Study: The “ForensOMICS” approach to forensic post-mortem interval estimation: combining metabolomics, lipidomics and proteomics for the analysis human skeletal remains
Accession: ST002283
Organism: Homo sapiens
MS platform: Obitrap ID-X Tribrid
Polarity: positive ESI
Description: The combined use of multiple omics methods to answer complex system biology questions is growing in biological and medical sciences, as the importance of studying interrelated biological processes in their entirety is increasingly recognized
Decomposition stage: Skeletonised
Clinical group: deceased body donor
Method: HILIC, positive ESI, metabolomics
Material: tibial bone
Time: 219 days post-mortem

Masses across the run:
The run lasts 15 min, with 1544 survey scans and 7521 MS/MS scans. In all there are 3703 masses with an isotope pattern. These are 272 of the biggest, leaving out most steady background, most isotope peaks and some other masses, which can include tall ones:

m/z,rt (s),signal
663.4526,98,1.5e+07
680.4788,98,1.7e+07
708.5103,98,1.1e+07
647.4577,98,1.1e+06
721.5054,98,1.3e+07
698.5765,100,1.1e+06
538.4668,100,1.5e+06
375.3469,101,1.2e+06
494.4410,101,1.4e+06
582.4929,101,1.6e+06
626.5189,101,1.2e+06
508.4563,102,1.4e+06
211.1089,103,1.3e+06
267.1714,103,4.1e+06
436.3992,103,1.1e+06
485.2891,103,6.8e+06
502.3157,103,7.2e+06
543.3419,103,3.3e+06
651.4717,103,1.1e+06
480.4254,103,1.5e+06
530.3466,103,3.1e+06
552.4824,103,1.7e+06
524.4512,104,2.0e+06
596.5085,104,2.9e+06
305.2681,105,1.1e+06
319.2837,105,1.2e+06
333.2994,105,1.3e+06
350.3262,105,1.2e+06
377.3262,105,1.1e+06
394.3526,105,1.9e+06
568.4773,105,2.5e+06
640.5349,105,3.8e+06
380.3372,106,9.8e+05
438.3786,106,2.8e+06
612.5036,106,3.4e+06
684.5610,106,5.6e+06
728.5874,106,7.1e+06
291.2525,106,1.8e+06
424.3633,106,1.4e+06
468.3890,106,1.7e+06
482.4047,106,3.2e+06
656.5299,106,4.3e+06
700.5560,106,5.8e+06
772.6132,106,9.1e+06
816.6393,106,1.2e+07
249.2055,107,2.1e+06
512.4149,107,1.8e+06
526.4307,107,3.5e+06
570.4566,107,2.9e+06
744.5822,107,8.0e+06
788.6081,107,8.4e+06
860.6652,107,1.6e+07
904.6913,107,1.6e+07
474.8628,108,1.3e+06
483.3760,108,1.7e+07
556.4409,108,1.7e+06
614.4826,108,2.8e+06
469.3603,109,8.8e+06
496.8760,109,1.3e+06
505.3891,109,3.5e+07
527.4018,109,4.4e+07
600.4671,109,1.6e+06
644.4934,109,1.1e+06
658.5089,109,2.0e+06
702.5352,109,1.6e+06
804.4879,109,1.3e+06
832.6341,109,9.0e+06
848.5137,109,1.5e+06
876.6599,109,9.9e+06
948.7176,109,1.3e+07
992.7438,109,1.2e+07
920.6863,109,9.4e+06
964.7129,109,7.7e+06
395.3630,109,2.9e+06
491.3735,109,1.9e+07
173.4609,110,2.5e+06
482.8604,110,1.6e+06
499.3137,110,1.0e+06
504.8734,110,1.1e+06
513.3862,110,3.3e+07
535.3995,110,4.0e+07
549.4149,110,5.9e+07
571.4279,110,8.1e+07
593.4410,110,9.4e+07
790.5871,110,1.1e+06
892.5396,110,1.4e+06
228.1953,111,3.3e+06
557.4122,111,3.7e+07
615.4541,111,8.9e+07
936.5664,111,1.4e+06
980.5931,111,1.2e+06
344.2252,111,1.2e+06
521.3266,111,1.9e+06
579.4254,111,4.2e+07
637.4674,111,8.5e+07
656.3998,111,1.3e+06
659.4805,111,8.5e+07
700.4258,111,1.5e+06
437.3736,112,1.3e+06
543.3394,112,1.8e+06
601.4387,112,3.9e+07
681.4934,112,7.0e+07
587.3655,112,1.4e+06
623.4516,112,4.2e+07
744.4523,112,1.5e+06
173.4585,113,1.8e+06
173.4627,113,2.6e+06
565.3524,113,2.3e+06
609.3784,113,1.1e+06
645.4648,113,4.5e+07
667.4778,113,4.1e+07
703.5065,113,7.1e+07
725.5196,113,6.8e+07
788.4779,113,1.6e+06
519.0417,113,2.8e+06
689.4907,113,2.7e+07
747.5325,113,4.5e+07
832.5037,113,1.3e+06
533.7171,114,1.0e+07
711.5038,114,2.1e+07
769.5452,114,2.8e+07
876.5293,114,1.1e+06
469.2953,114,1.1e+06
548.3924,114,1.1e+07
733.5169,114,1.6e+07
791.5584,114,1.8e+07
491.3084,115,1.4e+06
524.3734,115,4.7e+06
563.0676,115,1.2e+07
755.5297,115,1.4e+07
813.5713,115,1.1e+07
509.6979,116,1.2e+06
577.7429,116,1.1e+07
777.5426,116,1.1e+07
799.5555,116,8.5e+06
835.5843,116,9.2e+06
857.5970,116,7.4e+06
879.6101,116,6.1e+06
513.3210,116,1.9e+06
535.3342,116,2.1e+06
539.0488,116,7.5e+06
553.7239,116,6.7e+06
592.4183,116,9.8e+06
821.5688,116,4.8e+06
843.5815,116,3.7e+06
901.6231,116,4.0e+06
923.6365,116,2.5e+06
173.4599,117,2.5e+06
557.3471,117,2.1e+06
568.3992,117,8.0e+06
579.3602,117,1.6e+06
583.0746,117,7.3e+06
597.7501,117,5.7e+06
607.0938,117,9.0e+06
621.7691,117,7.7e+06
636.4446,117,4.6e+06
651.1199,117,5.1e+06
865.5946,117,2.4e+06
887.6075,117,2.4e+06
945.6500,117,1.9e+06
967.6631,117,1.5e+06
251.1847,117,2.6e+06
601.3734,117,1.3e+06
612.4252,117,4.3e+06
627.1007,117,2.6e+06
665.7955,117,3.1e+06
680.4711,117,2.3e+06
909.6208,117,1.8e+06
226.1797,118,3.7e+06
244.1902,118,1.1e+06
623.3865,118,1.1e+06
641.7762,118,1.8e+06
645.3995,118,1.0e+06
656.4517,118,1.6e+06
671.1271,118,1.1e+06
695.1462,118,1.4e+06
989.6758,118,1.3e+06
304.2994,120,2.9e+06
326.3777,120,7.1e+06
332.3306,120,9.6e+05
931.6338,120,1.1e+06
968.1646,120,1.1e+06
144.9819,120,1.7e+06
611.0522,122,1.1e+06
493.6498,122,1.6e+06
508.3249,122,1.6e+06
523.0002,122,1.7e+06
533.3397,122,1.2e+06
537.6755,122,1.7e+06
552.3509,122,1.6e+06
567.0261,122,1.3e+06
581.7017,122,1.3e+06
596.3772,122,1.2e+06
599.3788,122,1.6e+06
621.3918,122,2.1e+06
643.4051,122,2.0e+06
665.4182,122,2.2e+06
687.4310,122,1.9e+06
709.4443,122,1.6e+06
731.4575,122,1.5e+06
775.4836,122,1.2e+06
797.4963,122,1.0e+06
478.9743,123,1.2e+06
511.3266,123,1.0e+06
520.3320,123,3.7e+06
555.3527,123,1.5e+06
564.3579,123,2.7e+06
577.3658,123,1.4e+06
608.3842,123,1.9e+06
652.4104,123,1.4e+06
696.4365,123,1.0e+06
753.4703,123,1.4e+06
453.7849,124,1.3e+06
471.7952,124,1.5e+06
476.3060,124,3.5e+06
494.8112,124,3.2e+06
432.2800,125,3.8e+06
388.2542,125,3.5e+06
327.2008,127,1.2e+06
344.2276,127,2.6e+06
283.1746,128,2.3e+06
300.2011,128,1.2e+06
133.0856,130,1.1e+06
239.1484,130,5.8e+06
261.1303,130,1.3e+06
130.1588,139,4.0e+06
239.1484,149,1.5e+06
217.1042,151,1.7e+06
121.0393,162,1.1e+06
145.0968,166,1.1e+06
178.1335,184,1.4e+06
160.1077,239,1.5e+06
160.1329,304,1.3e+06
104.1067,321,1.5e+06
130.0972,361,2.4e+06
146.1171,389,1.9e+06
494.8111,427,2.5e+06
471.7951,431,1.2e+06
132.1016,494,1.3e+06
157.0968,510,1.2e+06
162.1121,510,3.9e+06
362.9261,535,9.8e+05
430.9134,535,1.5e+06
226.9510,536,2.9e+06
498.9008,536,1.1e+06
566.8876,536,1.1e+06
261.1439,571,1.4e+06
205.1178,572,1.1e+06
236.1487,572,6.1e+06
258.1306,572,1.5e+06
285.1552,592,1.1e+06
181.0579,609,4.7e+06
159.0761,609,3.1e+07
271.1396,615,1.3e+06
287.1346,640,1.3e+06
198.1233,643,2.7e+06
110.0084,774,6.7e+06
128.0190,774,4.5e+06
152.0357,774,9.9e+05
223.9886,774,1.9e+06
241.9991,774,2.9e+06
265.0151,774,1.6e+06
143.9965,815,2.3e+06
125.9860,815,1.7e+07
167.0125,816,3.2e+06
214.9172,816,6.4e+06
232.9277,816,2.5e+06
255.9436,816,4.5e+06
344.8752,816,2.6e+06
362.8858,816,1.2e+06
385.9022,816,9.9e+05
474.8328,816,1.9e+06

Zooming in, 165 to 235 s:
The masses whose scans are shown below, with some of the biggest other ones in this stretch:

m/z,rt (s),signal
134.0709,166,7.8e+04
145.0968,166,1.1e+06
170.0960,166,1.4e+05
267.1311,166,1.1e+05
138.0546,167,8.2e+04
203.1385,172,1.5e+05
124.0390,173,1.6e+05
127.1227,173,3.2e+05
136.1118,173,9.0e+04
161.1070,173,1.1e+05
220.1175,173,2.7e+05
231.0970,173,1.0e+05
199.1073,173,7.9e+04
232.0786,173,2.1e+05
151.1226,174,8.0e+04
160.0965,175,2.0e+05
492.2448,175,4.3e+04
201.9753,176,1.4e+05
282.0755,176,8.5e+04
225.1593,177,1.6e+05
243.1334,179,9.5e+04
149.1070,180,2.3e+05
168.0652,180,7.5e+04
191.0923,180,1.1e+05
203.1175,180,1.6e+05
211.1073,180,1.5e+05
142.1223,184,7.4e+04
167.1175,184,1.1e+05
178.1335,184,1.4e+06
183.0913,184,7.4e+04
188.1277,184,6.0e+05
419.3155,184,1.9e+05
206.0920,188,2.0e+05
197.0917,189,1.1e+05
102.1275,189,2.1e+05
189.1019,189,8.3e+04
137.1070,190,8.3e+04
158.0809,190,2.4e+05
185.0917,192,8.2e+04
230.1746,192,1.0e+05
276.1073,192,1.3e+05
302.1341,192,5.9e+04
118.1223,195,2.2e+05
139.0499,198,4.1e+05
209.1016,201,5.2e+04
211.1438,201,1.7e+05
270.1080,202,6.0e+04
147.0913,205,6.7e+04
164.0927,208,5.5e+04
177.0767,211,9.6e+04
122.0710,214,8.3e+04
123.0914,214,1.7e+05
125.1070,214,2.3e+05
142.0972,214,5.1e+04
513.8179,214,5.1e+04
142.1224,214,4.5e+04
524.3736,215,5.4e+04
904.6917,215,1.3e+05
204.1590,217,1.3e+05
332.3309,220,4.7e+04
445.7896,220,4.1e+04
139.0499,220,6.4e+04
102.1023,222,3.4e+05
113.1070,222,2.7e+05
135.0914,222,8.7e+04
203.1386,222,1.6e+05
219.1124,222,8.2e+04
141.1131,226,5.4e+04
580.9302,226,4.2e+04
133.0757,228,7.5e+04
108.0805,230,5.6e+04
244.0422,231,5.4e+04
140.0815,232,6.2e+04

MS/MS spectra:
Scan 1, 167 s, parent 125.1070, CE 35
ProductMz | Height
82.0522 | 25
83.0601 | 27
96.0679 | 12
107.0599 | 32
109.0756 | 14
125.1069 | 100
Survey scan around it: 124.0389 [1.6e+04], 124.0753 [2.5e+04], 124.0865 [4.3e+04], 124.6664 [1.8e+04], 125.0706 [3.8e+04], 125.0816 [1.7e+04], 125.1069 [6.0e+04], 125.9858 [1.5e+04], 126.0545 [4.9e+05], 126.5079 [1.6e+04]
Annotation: Ion formula C7H13N2+; adduct and structure open. The spectrum may be mixed.
Peaks: m/z 125.1069 C7H13N2+ precursor; m/z 109.0756 C6H9N2+; m/z 83.0601 C4H7N2+

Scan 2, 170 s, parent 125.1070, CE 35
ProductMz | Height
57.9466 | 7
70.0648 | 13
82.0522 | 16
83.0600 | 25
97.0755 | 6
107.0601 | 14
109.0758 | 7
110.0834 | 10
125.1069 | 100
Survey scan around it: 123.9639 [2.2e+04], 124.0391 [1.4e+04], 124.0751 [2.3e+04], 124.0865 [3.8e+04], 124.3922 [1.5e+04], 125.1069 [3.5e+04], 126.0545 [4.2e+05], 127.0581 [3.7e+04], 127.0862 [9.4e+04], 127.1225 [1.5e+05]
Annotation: Ion formula C7H13N2+; adduct and structure open.
Peaks: m/z 125.1069 C7H13N2+ precursor; m/z 109.0758 C6H9N2+; m/z 97.0755 C5H9N2+; m/z 83.0600 C4H7N2+; m/z 70.0648 C4H8N+

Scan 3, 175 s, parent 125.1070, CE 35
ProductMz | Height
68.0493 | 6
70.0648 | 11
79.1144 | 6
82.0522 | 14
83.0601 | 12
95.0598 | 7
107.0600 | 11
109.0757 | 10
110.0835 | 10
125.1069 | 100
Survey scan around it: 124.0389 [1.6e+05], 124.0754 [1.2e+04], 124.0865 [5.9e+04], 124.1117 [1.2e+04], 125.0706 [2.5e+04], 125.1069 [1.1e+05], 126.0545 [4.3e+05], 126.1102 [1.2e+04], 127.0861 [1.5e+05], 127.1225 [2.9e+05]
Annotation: Ion formula C7H13N2+; adduct and structure open.
Peaks: m/z 125.1069 C7H13N2+ precursor; m/z 109.0757 C6H9N2+; m/z 95.0598 C5H7N2+; m/z 83.0601 C4H7N2+; m/z 70.0648 C4H8N+; m/z 68.0493 C4H6N+

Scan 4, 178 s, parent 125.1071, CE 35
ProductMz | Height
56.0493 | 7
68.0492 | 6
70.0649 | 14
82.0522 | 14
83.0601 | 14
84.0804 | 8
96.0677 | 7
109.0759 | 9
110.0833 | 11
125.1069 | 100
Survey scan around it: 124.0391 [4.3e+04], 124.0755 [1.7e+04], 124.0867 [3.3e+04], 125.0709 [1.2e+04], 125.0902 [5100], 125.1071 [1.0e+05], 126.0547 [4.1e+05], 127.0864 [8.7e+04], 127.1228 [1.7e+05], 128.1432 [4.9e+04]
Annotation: Ion formula C7H13N2+; adduct and structure open.
Peaks: m/z 125.1069 C7H13N2+ precursor; m/z 109.0759 C6H9N2+; m/z 84.0804 C5H10N+; m/z 83.0601 C4H7N2+; m/z 70.0649 C4H8N+; m/z 68.0492 C4H6N+; m/z 56.0493 C3H6N+

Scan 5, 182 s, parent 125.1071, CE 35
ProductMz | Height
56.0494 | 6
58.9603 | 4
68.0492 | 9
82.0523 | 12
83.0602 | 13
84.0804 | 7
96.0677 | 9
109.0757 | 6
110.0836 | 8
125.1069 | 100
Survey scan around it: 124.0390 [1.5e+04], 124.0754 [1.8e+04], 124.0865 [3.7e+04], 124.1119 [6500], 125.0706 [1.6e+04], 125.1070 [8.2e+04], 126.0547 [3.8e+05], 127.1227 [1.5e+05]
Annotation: Ion formula C7H13N2+; adduct and structure open.
Peaks: m/z 125.1069 C7H13N2+ precursor; m/z 109.0757 C6H9N2+; m/z 84.0804 C5H10N+; m/z 83.0602 C4H7N2+; m/z 68.0492 C4H6N+; m/z 56.0494 C3H6N+

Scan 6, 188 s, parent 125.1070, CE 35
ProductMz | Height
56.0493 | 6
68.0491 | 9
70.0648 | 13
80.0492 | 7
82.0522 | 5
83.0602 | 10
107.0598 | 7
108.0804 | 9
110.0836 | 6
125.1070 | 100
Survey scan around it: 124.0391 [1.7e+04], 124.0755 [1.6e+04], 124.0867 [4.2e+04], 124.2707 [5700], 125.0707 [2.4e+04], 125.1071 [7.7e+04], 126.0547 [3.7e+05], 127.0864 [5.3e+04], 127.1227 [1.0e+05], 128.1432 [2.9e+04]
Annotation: Ion formula C7H13N2+; adduct and structure open.
Peaks: m/z 125.1070 C7H13N2+ precursor; m/z 108.0804 C7H10N+; m/z 83.0602 C4H7N2+; m/z 80.0492 C5H6N+; m/z 70.0648 C4H8N+; m/z 68.0491 C4H6N+; m/z 56.0493 C3H6N+

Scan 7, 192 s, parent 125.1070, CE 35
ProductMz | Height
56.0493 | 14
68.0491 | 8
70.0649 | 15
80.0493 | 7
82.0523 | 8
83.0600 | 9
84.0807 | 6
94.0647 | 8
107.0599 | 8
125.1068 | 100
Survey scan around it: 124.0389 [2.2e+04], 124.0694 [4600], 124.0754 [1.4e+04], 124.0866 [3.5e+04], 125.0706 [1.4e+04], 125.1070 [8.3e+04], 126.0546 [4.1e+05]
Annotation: Ion formula C7H13N2+; adduct and structure open.
Peaks: m/z 125.1068 C7H13N2+ precursor; m/z 94.0647 C6H8N+; m/z 84.0807 C5H10N+; m/z 83.0600 C4H7N2+; m/z 80.0493 C5H6N+; m/z 70.0649 C4H8N+; m/z 68.0491 C4H6N+; m/z 56.0493 C3H6N+

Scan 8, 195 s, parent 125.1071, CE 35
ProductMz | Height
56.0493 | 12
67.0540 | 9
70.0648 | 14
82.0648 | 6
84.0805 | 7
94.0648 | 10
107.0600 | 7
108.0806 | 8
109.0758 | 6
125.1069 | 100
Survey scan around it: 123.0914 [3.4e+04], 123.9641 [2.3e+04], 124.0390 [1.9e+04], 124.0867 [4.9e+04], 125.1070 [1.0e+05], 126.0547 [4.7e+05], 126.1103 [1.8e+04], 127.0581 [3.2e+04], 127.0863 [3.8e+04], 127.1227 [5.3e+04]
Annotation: Ion formula C7H13N2+; adduct and structure open.
Peaks: m/z 125.1069 C7H13N2+ precursor; m/z 109.0758 C6H9N2+; m/z 108.0806 C7H10N+; m/z 94.0648 C6H8N+; m/z 84.0805 C5H10N+; m/z 82.0648 C5H8N+; m/z 70.0648 C4H8N+; m/z 67.0540 C5H7+; m/z 56.0493 C3H6N+

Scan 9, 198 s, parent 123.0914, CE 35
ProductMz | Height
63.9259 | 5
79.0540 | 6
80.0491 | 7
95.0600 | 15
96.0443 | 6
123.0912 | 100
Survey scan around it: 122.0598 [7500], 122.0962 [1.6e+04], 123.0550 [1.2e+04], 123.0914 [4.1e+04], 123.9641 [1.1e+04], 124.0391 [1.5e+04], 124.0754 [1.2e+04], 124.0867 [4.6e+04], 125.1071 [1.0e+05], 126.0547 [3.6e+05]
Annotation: Likely formula C7H10N2 ([M+H]+, ion C7H11N2+).
Peaks: m/z 123.0912 C7H11N2+ precursor; m/z 95.0600 C5H7N2+; m/z 80.0491 C5H6N+; m/z 79.0540 C6H7+
Possible structures for C7H10N2 [M+H]+ (probability): 2-ethyl-5-methylpyrazine, CCc1cnc(C)cn1, p=0.41; 2,3,4,4a-tetrahydro-1H-cyclopenta[c]pyridazine, C1=CC2CCNNC2=C1, p=0.08; 3a,4,5,6-tetrahydro-1H-benzimidazole, C1=NC2CCCC=C2N1, p=0.05; not listed, p=0.46

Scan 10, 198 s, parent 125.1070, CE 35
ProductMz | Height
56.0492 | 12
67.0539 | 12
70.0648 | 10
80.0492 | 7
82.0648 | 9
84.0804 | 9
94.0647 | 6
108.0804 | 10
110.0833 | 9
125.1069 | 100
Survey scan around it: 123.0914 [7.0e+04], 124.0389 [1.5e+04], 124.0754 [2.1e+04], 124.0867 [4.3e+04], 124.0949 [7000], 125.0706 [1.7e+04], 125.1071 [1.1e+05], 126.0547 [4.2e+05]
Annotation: Ion formula C7H13N2+; adduct and structure open.
Peaks: m/z 125.1069 C7H13N2+ precursor; m/z 108.0804 C7H10N+; m/z 94.0647 C6H8N+; m/z 84.0804 C5H10N+; m/z 82.0648 C5H8N+; m/z 80.0492 C5H6N+; m/z 70.0648 C4H8N+; m/z 67.0539 C5H7+; m/z 56.0492 C3H6N+

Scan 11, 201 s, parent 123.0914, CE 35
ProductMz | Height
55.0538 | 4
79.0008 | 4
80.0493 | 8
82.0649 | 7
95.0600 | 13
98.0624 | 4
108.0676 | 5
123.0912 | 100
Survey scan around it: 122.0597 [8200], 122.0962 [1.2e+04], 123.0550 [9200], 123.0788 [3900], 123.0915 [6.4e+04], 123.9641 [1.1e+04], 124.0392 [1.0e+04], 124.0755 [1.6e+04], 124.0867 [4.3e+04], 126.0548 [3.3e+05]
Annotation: Ion formula C7H11N2+; adduct and structure open.
Peaks: m/z 123.0912 C7H11N2+ precursor; m/z 108.0676 C6H8N2+•; m/z 95.0600 C5H7N2+; m/z 82.0649 C5H8N+; m/z 80.0493 C5H6N+; m/z 55.0538 C4H7+

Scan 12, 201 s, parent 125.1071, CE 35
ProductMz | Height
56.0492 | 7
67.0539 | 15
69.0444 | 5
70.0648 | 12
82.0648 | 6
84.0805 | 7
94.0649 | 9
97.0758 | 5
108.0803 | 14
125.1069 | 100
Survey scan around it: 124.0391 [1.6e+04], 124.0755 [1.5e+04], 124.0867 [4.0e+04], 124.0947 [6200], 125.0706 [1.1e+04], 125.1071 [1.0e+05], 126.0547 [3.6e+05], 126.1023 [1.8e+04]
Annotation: Ion formula C7H13N2+; adduct and structure open.
Peaks: m/z 125.1069 C7H13N2+ precursor; m/z 108.0803 C7H10N+; m/z 97.0758 C5H9N2+; m/z 94.0649 C6H8N+; m/z 84.0805 C5H10N+; m/z 82.0648 C5H8N+; m/z 70.0648 C4H8N+; m/z 69.0444 C3H5N2+; m/z 67.0539 C5H7+; m/z 56.0492 C3H6N+

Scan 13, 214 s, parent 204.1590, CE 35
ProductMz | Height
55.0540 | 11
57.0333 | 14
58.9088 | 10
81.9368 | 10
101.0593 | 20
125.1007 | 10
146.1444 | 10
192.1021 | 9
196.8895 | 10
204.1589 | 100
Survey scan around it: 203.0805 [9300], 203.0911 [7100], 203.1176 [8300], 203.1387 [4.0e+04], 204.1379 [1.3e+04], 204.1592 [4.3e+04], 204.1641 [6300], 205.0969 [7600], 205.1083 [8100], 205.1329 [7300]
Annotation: Ion formula probably C10H22NO3+.

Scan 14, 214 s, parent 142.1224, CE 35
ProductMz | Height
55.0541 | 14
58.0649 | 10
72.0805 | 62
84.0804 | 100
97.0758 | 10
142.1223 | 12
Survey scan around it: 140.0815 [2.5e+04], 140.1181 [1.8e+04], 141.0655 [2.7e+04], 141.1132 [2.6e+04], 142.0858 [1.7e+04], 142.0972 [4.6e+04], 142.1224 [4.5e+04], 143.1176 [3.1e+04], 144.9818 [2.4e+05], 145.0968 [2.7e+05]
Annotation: Likely formula C8H15NO ([M+H]+, ion C8H16NO+).
Peaks: m/z 142.1223 C8H16NO+ precursor; m/z 84.0804 C5H10N+; m/z 72.0805 C4H10N+; m/z 58.0649 C3H8N+; m/z 55.0541 C4H7+
Possible structures for C8H15NO [M+H]+ (probability): Pelletierine, CC(=O)CC1CCCCN1, p=0.16; Hygrine, CC(=O)CC1CCCN1C, p=0.04; not listed, p=0.80

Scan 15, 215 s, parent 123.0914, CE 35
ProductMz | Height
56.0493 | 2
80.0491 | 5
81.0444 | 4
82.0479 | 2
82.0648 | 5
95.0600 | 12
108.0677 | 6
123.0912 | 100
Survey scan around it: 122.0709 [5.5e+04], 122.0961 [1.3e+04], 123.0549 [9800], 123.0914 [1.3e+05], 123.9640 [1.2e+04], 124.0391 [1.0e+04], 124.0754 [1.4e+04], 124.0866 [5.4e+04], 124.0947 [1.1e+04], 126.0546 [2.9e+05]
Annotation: Ion formula C7H11N2+; adduct and structure open.
Peaks: m/z 123.0912 C7H11N2+ precursor; m/z 108.0677 C6H8N2+•; m/z 95.0600 C5H7N2+; m/z 82.0648 C5H8N+; m/z 81.0444 C4H5N2+; m/z 80.0491 C5H6N+; m/z 56.0493 C3H6N+

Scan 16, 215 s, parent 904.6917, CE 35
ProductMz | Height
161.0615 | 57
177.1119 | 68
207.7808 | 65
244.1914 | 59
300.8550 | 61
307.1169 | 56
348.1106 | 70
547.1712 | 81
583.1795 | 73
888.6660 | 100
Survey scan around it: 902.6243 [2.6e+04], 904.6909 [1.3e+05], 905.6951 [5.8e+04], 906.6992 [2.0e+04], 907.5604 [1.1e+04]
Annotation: Ion formula probably C46H98NO15+. A better scan would help confirm this.

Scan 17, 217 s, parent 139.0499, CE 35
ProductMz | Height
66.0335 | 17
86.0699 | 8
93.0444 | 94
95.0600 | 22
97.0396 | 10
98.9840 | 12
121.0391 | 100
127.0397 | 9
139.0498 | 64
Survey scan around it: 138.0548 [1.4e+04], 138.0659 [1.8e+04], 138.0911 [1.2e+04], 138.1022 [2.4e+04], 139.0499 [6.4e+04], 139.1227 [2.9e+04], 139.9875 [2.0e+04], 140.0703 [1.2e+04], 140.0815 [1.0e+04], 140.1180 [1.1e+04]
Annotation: Neutral formula C6H6N2O2 ([M+H]+); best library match Urocanic acid, SMILES O=C(O)C=Cc1cnc[nH]1.
Peaks: m/z 139.0498 C6H7N2O2+ precursor; m/z 121.0391 C6H5N2O+; m/z 97.0396 C4H5N2O+; m/z 95.0600 C5H7N2+; m/z 93.0444 C5H5N2+; m/z 66.0335 C4H4N+

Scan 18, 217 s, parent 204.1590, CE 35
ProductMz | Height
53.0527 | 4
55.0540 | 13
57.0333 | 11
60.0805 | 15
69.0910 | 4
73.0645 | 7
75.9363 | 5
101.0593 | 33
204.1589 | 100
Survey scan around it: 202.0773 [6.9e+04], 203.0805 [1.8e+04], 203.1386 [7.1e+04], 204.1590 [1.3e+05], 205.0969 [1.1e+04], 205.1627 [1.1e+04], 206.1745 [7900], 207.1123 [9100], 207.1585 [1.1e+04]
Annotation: Ion formula C10H22NO3+; adduct and structure open.
Peaks: m/z 204.1589 C10H22NO3+ precursor; m/z 101.0593 C5H9O2+; m/z 73.0645 C4H9O+; m/z 60.0805 C3H10N+; m/z 57.0333 C3H5O+; m/z 55.0540 C4H7+

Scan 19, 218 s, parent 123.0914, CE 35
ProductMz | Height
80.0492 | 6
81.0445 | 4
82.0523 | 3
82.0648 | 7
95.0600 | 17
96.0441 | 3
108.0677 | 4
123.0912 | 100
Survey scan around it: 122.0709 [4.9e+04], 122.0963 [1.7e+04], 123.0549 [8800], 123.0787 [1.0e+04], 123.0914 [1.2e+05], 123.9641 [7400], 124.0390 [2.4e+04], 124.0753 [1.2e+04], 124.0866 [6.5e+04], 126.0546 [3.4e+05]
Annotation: Ion formula C7H11N2+; adduct and structure open.
Peaks: m/z 123.0912 C7H11N2+ precursor; m/z 108.0677 C6H8N2+•; m/z 95.0600 C5H7N2+; m/z 82.0648 C5H8N+; m/z 81.0445 C4H5N2+; m/z 80.0492 C5H6N+

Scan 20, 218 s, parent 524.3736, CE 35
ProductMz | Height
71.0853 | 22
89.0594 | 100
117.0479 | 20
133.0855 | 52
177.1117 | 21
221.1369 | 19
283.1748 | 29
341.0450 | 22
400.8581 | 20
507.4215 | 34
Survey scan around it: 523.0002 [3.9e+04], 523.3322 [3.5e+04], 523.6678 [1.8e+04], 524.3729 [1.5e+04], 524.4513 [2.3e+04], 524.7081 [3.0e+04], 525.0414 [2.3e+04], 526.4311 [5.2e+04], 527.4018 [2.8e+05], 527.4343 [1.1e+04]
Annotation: No formula scored well. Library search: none. The spectrum may be mixed.

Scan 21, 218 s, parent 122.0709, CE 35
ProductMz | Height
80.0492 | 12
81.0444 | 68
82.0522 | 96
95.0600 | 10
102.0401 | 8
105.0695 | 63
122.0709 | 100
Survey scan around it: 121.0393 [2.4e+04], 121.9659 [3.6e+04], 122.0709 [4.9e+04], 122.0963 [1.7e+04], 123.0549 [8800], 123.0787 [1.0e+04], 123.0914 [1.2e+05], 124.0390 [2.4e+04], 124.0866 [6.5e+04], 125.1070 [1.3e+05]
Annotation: Ion formula C6H8N3+; adduct and structure open.
Peaks: m/z 122.0709 C6H8N3+ precursor; m/z 95.0600 C5H7N2+; m/z 81.0444 C4H5N2+; m/z 80.0492 C5H6N+

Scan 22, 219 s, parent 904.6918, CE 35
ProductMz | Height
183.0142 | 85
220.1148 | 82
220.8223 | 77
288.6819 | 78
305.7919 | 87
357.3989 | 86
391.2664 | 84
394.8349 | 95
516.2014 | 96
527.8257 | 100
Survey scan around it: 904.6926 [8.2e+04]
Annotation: Ion formula probably C46H98NO15+. A better scan would help confirm this. Much of the strong signal is not assigned to this ion.

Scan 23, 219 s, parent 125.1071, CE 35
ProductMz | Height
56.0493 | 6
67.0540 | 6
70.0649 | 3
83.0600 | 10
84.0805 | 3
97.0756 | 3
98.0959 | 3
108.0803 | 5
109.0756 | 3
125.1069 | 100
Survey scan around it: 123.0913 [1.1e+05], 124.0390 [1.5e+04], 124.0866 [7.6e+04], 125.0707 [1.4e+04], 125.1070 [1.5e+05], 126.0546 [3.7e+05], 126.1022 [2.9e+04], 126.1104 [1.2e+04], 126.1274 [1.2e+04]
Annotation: Ion formula C7H13N2+; adduct and structure open.
Peaks: m/z 125.1069 C7H13N2+ precursor; m/z 109.0756 C6H9N2+; m/z 108.0803 C7H10N+; m/z 98.0959 C6H12N+; m/z 97.0756 C5H9N2+; m/z 84.0805 C5H10N+; m/z 83.0600 C4H7N2+; m/z 70.0649 C4H8N+; m/z 67.0540 C5H7+; m/z 56.0493 C3H6N+

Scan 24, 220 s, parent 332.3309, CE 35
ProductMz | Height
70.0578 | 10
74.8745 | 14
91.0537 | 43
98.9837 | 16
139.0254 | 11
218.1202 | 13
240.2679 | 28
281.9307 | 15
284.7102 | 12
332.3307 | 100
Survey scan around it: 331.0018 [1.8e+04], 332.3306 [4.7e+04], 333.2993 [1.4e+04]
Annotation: [M]+ of C23H42N; a weak lead is Benzyl-dimethyl-tetradecylammonium, CCCCCCCCCCCCCC[N+](C)(C)Cc1ccccc1 or something close to it.

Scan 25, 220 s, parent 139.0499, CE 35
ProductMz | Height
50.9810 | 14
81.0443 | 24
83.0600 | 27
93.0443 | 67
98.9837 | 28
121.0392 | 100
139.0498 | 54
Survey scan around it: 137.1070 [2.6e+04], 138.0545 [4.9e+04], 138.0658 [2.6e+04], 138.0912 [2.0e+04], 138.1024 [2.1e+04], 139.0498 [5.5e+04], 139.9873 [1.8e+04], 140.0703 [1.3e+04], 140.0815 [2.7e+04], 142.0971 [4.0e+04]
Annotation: Likely formula C6H6N2O2 ([M+H]+, ion C6H7N2O2+).
Peaks: m/z 139.0498 C6H7N2O2+ precursor; m/z 121.0392 C6H5N2O+; m/z 93.0443 C5H5N2+; m/z 83.0600 C4H7N2+; m/z 81.0443 C4H5N2+
Possible structures for C6H6N2O2 [M+H]+ (probability): Urocanic acid, O=C(O)C=Cc1cnc[nH]1, p=0.36; 2-aminonicotinic acid, Nc1ncccc1C(=O)O, p=0.12; not listed, p=0.52

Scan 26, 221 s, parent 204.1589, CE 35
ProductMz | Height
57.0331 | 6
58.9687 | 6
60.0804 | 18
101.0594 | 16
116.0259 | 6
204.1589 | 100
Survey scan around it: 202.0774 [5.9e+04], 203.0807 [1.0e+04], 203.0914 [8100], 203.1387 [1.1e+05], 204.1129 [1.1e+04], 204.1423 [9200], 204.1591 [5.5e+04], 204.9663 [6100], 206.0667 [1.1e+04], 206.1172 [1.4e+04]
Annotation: Ion formula C10H22NO3+; adduct and structure open.
Peaks: m/z 204.1589 C10H22NO3+ precursor; m/z 101.0594 C5H9O2+; m/z 60.0804 C3H10N+; m/z 57.0331 C3H5O+

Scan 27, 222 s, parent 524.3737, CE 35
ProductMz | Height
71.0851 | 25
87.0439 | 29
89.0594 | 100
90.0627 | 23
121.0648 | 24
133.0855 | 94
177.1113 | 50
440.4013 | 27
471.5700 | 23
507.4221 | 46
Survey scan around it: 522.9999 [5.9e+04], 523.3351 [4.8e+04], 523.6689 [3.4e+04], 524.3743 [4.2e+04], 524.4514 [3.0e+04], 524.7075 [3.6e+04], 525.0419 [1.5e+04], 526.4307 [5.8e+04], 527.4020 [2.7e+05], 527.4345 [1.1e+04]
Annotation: No formula scored well. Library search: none. The spectrum may be mixed.

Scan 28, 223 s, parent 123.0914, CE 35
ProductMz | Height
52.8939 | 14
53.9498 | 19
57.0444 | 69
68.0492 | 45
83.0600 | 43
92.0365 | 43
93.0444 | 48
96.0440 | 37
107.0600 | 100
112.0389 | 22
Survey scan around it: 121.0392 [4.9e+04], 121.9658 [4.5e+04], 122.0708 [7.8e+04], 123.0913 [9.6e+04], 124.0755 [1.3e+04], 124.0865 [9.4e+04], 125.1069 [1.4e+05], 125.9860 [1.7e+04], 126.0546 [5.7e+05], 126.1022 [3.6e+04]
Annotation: Likely formula C7H10N2 ([M+H]+, ion C7H11N2+).
Peaks: m/z 107.0600 C6H7N2+; m/z 93.0444 C5H5N2+; m/z 83.0600 C4H7N2+; m/z 68.0492 C4H6N+; m/z 57.0444 C2H5N2+

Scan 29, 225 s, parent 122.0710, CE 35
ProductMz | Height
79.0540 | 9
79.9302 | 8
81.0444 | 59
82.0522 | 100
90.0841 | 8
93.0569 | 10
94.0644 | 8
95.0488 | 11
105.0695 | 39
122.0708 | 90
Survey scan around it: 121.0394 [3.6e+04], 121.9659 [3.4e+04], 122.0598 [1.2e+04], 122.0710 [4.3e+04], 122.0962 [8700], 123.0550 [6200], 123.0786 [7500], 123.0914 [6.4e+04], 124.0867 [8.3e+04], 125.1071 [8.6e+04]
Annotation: Ion formula C6H8N3+; adduct and structure open.
Peaks: m/z 122.0708 C6H8N3+ precursor; m/z 81.0444 C4H5N2+

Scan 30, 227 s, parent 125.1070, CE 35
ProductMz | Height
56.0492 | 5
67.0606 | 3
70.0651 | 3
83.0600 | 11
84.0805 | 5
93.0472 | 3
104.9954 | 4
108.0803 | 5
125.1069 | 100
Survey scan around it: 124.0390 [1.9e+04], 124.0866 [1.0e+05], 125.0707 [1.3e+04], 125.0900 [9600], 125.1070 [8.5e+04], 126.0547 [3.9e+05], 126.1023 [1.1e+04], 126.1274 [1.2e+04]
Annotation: Ion formula C7H13N2+; adduct and structure open.
Peaks: m/z 125.1069 C7H13N2+ precursor; m/z 108.0803 C7H10N+; m/z 84.0805 C5H10N+; m/z 83.0600 C4H7N2+; m/z 70.0651 C4H8N+; m/z 56.0492 C3H6N+

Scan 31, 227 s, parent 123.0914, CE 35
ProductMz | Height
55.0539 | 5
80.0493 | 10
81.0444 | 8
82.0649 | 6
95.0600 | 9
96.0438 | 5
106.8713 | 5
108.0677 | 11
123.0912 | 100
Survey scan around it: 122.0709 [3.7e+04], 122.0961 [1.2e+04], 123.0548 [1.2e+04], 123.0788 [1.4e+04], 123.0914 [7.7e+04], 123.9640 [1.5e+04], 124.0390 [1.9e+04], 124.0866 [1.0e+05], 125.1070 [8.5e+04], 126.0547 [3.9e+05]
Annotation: Ion formula C7H11N2+; adduct and structure open.
Peaks: m/z 123.0912 C7H11N2+ precursor; m/z 108.0677 C6H8N2+•; m/z 95.0600 C5H7N2+; m/z 82.0649 C5H8N+; m/z 81.0444 C4H5N2+; m/z 80.0493 C5H6N+; m/z 55.0539 C4H7+

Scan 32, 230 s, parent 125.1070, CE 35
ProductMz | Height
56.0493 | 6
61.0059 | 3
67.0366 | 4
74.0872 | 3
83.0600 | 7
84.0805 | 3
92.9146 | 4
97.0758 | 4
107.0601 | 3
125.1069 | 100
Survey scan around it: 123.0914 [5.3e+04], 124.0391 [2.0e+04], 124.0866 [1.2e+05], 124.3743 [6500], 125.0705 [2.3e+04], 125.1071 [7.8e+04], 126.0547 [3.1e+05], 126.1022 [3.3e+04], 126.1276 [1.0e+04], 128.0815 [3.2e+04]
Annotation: Ion formula C7H13N2+; adduct and structure open.
Peaks: m/z 125.1069 C7H13N2+ precursor; m/z 97.0758 C5H9N2+; m/z 84.0805 C5H10N+; m/z 83.0600 C4H7N2+; m/z 56.0493 C3H6N+

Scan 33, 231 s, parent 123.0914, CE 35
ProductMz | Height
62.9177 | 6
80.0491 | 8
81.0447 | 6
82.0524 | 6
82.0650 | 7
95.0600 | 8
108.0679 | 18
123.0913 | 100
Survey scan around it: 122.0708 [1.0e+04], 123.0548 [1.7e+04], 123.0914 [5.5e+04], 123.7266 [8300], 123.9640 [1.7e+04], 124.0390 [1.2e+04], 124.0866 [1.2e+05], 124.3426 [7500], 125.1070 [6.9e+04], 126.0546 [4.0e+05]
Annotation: Ion formula C7H11N2+; adduct and structure open.
Peaks: m/z 123.0913 C7H11N2+ precursor; m/z 108.0679 C6H8N2+•; m/z 95.0600 C5H7N2+; m/z 82.0650 C5H8N+; m/z 81.0447 C4H5N2+; m/z 80.0491 C5H6N+

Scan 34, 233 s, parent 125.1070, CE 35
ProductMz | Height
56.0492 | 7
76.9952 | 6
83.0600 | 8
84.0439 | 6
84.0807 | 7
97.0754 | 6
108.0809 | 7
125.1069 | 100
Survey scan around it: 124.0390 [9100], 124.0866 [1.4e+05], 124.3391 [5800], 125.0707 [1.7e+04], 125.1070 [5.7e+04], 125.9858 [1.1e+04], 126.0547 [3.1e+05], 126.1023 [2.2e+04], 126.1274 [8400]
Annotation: Ion formula C7H13N2+; adduct and structure open.
Peaks: m/z 125.1069 C7H13N2+ precursor; m/z 108.0809 C7H10N+; m/z 97.0754 C5H9N2+; m/z 84.0807 C5H10N+; m/z 83.0600 C4H7N2+; m/z 56.0492 C3H6N+

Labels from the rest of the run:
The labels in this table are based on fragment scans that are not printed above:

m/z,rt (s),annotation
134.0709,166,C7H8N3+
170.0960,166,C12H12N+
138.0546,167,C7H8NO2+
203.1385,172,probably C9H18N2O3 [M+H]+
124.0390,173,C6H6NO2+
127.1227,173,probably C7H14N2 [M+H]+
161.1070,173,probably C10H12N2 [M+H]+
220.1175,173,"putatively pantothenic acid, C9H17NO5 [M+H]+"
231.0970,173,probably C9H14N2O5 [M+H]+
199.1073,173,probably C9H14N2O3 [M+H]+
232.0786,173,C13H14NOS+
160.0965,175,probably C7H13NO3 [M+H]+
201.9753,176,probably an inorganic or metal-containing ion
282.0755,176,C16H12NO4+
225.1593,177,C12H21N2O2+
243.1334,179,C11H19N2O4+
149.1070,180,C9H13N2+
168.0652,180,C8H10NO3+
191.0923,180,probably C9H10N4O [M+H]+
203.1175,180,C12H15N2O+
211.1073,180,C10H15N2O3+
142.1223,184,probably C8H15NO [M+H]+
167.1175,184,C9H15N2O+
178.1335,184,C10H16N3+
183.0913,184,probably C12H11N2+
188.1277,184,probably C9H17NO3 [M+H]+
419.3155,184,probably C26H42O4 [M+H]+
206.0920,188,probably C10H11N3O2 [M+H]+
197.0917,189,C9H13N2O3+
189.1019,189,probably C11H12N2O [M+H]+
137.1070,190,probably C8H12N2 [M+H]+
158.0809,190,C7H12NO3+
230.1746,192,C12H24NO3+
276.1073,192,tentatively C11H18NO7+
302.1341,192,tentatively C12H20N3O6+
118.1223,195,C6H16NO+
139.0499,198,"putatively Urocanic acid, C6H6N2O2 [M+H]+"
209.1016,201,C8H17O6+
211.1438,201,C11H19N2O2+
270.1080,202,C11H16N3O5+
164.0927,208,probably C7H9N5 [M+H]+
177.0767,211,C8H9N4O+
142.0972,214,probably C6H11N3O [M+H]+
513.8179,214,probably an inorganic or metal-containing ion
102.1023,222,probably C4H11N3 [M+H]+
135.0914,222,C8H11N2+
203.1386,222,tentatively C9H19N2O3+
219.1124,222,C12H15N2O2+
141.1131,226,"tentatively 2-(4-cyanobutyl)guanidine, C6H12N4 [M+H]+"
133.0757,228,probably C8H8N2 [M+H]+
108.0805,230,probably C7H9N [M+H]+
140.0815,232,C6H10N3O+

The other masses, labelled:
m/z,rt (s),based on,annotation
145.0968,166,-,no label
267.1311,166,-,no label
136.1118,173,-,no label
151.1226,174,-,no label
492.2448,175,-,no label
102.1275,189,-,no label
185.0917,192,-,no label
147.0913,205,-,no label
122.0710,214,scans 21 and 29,C6H8N3+
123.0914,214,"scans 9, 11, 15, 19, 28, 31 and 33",probably C7H10N2 [M+H]+
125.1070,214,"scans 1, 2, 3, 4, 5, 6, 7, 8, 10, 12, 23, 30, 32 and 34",C7H13N2+ (the spectrum may be mixed)
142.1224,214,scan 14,probably C8H15NO [M+H]+
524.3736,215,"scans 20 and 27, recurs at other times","no label (perhaps background, or a peak's tail)"
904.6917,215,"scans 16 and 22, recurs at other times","tentatively C46H98NO15+ (perhaps background, or a peak's tail)"
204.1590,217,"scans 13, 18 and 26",tentatively C10H22NO3+
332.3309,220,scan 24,"tentatively Benzyl-dimethyl-tetradecylammonium or an isomer, C23H42N [M]+, usually a lab contaminant"
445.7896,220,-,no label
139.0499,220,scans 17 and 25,"putatively Urocanic acid, C6H6N2O2 [M+H]+"
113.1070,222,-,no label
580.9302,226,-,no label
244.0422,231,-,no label